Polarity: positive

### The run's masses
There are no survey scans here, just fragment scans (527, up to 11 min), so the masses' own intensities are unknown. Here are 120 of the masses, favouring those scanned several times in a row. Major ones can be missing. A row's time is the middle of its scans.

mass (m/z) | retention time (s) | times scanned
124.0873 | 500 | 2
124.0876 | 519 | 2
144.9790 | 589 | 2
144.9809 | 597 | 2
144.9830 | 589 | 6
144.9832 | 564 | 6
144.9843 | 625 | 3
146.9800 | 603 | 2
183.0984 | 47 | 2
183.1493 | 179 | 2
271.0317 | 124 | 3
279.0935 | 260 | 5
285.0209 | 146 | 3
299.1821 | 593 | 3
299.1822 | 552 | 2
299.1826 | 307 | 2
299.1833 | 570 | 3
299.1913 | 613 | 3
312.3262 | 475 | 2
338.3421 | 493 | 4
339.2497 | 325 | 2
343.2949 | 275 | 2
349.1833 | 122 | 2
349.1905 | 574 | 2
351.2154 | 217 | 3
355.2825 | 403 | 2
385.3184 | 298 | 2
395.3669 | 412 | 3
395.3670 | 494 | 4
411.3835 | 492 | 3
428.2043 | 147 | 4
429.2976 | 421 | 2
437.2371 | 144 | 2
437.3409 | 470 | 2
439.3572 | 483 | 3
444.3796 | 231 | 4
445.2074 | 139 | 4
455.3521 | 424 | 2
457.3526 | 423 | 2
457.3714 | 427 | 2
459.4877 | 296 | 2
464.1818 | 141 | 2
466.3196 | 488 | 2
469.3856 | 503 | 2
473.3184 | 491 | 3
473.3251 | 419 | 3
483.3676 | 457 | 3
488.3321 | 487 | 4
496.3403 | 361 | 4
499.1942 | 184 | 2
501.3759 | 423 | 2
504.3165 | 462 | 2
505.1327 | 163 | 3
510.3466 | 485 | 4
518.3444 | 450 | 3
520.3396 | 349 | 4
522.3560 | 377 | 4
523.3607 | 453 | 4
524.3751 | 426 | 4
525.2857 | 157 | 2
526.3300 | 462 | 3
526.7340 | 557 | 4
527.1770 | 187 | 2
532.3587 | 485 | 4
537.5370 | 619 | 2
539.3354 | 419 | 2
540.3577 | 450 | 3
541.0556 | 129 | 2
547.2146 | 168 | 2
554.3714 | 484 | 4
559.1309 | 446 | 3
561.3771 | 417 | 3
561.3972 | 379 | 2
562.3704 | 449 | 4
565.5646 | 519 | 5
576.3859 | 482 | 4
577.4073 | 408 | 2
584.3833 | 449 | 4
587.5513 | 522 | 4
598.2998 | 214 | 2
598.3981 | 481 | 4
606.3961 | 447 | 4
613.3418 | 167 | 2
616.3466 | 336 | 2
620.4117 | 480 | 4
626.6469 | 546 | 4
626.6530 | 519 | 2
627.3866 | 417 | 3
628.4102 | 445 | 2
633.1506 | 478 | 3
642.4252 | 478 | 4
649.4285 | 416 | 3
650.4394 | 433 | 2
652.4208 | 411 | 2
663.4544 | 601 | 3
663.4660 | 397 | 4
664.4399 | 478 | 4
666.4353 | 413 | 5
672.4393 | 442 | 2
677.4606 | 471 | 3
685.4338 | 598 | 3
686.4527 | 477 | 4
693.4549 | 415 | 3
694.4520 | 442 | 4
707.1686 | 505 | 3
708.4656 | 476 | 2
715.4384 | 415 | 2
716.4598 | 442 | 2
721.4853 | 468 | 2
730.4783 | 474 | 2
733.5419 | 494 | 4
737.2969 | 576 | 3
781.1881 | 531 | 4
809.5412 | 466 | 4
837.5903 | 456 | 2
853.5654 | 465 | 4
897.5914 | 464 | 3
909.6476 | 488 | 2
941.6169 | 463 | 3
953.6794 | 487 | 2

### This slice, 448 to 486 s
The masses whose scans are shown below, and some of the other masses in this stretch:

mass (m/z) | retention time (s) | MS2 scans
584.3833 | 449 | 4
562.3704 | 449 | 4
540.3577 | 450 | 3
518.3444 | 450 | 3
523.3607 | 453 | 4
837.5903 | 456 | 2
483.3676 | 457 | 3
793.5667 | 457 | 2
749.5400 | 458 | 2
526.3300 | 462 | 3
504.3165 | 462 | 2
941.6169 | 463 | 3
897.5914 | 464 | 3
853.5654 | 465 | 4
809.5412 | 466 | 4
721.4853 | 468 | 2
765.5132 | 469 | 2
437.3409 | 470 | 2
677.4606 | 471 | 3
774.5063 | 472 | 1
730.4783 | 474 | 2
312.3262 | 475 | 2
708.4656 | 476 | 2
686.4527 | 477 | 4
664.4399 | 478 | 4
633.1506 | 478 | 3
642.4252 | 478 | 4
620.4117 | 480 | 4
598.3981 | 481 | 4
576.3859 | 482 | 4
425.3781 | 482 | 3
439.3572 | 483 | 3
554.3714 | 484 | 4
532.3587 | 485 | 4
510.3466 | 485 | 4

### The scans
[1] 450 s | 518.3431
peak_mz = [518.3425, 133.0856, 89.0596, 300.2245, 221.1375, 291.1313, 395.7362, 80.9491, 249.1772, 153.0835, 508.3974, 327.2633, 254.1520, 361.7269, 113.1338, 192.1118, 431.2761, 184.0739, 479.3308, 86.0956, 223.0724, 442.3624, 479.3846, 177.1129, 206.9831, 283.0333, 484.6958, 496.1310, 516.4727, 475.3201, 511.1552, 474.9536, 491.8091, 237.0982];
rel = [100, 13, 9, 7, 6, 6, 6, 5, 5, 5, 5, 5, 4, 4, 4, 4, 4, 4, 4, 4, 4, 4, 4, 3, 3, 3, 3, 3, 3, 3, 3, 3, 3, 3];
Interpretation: Small ions: 133.0856 C6H13O3+, 89.0596 C4H9O2+, 86.0956 C5H12N+. Often a marker: 133.0856 (polyethylene glycol unit), 89.0596 (polyethylene glycol unit); isomers are possible.

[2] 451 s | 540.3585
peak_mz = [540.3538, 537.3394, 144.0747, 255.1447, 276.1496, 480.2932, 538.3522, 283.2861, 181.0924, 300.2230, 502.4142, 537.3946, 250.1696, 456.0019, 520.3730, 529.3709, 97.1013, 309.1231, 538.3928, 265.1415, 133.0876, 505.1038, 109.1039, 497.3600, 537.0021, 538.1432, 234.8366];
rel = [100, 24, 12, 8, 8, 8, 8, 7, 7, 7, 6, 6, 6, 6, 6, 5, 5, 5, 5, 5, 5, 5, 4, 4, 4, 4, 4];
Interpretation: Ion formula probably C28H52NaO8+. The selected precursor is its M+1 isotope peak.

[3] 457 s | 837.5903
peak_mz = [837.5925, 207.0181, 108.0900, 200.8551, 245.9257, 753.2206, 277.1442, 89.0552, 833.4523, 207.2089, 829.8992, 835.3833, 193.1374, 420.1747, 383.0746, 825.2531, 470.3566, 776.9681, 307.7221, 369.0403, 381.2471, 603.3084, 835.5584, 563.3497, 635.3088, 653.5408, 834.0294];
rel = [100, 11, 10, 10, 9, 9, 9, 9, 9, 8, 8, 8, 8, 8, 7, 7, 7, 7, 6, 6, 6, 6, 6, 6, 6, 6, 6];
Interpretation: Ion formula probably C42H86NaO14+. This ion alone may not settle the call.

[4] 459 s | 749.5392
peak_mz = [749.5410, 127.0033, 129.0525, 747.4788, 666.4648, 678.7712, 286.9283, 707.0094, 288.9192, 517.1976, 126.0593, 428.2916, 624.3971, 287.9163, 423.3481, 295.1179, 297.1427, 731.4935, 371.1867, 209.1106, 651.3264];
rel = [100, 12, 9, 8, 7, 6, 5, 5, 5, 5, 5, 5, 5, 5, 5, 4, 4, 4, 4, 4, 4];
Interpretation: Ion formula probably C38H78NaO12+. This ion alone may not settle the call.

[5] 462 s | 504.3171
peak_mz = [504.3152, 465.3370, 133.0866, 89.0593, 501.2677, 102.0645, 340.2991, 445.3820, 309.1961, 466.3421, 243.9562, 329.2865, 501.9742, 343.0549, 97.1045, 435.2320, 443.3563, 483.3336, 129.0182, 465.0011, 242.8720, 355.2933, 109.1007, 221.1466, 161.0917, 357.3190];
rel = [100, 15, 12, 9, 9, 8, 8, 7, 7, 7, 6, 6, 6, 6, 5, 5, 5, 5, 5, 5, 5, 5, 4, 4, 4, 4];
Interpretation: Ion formula probably C25H46NO9+.

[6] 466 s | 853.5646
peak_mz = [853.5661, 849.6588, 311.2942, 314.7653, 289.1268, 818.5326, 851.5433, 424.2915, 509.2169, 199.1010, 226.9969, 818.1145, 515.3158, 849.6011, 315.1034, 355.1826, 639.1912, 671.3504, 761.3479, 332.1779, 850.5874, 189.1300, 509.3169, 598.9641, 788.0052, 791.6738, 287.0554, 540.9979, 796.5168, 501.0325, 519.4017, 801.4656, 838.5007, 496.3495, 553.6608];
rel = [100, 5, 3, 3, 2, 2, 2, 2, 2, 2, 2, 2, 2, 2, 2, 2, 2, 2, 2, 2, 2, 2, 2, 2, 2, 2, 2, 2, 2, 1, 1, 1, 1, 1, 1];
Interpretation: Ion formula probably C42H86KO14+. This ion alone may not settle the call.

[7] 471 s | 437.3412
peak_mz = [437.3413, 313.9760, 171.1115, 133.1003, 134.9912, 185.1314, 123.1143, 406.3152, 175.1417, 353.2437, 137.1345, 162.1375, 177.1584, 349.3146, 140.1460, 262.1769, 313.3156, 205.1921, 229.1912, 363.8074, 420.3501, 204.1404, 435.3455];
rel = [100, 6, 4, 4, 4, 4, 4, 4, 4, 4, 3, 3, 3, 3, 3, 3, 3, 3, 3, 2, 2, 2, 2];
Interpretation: Ion formula C30H45O2+; adduct and structure open. This scan alone may not settle the call.

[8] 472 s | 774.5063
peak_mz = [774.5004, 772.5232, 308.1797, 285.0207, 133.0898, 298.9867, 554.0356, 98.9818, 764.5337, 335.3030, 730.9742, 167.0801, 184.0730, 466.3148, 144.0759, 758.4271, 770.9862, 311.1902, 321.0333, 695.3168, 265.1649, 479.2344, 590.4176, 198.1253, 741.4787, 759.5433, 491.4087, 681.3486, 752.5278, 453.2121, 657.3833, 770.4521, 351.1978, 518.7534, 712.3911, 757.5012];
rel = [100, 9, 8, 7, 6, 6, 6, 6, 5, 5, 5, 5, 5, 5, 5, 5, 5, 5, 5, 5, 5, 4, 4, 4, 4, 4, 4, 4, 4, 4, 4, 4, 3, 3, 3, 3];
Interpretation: [M+H]+ of PC 36:8, C44H72NO8P (rule-based lipid annotation).
Annotated peaks:
- 774.5004 C44H73NO8P+ (precursor)
- 757.5012 C44H72NO7P+•
- 491.4087 C31H55O4+
- 351.1978 C26H25N+•
- 198.1253 C7H21NO3P+
- 184.0730 C5H15NO4P+

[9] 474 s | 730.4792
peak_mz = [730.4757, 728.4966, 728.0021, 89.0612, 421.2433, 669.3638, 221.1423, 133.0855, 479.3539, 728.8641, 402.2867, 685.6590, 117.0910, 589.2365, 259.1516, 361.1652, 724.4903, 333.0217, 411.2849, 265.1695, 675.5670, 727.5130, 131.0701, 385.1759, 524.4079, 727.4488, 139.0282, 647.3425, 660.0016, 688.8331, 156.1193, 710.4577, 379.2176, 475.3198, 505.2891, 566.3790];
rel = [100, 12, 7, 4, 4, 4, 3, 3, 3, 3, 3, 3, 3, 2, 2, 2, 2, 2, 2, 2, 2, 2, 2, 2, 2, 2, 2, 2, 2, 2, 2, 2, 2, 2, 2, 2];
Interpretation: Small ions: 133.0855 C6H13O3+, 131.0701 C6H11O3+, 117.0910 C6H13O2+. Often a marker: 133.0855 (polyethylene glycol unit); isomers are possible.

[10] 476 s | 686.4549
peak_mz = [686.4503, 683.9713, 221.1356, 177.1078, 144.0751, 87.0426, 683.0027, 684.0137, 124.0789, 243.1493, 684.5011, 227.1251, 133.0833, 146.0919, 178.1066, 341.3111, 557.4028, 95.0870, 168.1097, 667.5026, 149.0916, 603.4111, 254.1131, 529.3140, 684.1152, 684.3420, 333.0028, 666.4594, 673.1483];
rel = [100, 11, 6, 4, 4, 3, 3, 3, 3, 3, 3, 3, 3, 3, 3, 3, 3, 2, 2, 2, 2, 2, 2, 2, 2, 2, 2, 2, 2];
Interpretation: Small ions: 149.0916 C5H13N2O3+, 146.0919 C5H12N3O2+.

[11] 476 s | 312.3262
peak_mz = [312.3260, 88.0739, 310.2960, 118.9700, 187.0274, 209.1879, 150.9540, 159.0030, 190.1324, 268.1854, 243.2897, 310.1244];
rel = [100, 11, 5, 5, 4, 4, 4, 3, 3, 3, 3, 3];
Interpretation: Ion formula probably C20H42NO+. This scan alone may not settle the call.

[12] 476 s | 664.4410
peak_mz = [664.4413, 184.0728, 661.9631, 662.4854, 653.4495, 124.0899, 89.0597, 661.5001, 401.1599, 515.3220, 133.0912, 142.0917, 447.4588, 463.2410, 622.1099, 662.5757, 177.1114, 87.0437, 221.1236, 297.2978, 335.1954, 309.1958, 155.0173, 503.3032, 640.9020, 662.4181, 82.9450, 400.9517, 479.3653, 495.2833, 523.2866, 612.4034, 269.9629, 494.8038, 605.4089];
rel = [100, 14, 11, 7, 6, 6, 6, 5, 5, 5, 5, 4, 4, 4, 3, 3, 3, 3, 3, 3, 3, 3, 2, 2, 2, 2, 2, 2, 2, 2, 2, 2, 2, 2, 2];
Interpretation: Small ions: 89.0597 C4H9O2+, 87.0437 C4H7O2+. Often a marker: 89.0597 (polyethylene glycol unit); isomers are possible.

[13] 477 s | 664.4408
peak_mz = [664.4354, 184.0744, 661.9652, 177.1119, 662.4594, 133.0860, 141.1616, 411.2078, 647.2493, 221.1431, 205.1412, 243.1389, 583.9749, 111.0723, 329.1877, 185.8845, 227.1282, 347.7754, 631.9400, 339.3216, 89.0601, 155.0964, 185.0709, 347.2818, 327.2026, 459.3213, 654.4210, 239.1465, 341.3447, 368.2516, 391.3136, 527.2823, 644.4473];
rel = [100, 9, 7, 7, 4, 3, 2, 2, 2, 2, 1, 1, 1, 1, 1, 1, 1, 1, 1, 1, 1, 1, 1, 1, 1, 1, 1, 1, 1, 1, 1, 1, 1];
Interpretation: Small ions: 133.0860 C6H13O3+, 89.0601 C4H9O2+. Often a marker: 133.0860 (polyethylene glycol unit); isomers are possible.

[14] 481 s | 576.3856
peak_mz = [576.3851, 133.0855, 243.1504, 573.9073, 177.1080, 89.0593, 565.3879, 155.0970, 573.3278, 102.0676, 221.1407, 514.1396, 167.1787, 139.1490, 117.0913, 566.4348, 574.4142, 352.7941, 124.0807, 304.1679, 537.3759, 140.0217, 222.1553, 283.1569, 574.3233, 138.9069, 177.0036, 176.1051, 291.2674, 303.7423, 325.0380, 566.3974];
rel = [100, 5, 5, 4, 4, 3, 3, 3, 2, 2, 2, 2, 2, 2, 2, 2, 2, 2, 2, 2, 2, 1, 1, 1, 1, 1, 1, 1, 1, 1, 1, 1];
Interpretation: Small ions: 167.1787 C12H23+, 133.0855 C6H13O3+, 117.0913 C6H13O2+, 89.0593 C4H9O2+. Often a marker: 133.0855 (polyethylene glycol unit), 89.0593 (polyethylene glycol unit); isomers are possible.

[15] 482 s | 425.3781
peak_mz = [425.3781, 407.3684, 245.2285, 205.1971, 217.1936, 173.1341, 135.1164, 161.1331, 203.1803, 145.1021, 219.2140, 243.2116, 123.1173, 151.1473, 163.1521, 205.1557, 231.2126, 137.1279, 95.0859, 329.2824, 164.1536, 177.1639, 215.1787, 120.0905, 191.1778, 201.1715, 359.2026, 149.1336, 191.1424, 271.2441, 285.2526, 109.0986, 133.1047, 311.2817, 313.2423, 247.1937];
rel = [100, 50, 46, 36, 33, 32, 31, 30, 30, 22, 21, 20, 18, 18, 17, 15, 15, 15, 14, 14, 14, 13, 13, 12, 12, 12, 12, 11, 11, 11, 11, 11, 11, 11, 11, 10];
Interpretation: Ion formula C30H49O+; adduct and structure open.

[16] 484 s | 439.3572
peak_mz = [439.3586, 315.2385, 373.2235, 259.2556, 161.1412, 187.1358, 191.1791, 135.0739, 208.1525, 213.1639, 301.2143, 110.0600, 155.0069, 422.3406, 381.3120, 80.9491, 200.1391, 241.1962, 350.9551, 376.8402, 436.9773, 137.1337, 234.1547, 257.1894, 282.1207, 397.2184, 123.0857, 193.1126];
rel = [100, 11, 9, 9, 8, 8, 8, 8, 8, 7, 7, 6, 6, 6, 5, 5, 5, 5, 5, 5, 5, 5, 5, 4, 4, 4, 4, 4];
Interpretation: Ion formula C30H47O2+; adduct and structure open. This scan alone may not settle the call.

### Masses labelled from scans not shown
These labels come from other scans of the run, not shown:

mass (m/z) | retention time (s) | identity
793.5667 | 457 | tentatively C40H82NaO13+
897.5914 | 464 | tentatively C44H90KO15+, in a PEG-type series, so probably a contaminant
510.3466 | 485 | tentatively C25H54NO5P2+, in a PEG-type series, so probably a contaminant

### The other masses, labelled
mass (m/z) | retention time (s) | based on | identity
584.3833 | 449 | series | likely a PEG-type polymer or detergent, in a series 44.026 Da apart in neutral mass
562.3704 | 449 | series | likely a PEG-type polymer or detergent, in a series 44.026 Da apart in neutral mass
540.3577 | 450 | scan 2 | perhaps an isotope peak of C28H52NaO8+, in a PEG-type series, so probably a contaminant
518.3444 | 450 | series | likely a PEG-type polymer or detergent, in a series 44.026 Da apart in neutral mass
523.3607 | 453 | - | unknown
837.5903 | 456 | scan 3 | tentatively C42H86NaO14+
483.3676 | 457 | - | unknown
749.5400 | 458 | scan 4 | tentatively C38H78NaO12+
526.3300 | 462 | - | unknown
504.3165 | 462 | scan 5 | tentatively C25H46NO9+
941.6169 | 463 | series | likely a PEG-type polymer or detergent, in a series 44.026 Da apart in neutral mass
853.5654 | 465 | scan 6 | tentatively C42H86KO14+, in a PEG-type series, so probably a contaminant
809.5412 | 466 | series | likely a PEG-type polymer or detergent, in a series 44.026 Da apart in neutral mass
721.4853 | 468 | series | likely a PEG-type polymer or detergent, in a series 44.026 Da apart in neutral mass
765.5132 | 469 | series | likely a PEG-type polymer or detergent, in a series 44.026 Da apart in neutral mass
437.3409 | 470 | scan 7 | probably C30H45O2+
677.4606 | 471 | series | likely a PEG-type polymer or detergent, in a series 44.026 Da apart in neutral mass
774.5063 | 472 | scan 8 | PC 36:8, C44H72NO8P [M+H]+, though it lies in a PEG-type series
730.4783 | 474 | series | likely a PEG-type polymer or detergent, in a series 44.026 Da apart in neutral mass
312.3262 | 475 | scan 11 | tentatively C20H42NO+
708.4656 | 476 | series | likely a PEG-type polymer or detergent, in a series 44.026 Da apart in neutral mass
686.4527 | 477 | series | likely a PEG-type polymer or detergent, in a series 44.026 Da apart in neutral mass
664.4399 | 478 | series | likely a PEG-type polymer or detergent, in a series 44.026 Da apart in neutral mass
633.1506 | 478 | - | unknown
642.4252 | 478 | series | likely a PEG-type polymer or detergent, in a series 44.026 Da apart in neutral mass
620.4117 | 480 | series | likely a PEG-type polymer or detergent, in a series 44.026 Da apart in neutral mass
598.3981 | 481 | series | likely a PEG-type polymer or detergent, in a series 44.026 Da apart in neutral mass
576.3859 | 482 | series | likely a PEG-type polymer or detergent, in a series 44.026 Da apart in neutral mass
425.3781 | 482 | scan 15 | probably C30H49O+
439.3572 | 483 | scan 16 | probably C30H47O2+
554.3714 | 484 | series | likely a PEG-type polymer or detergent, in a series 44.026 Da apart in neutral mass
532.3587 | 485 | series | likely a PEG-type polymer or detergent, in a series 44.026 Da apart in neutral mass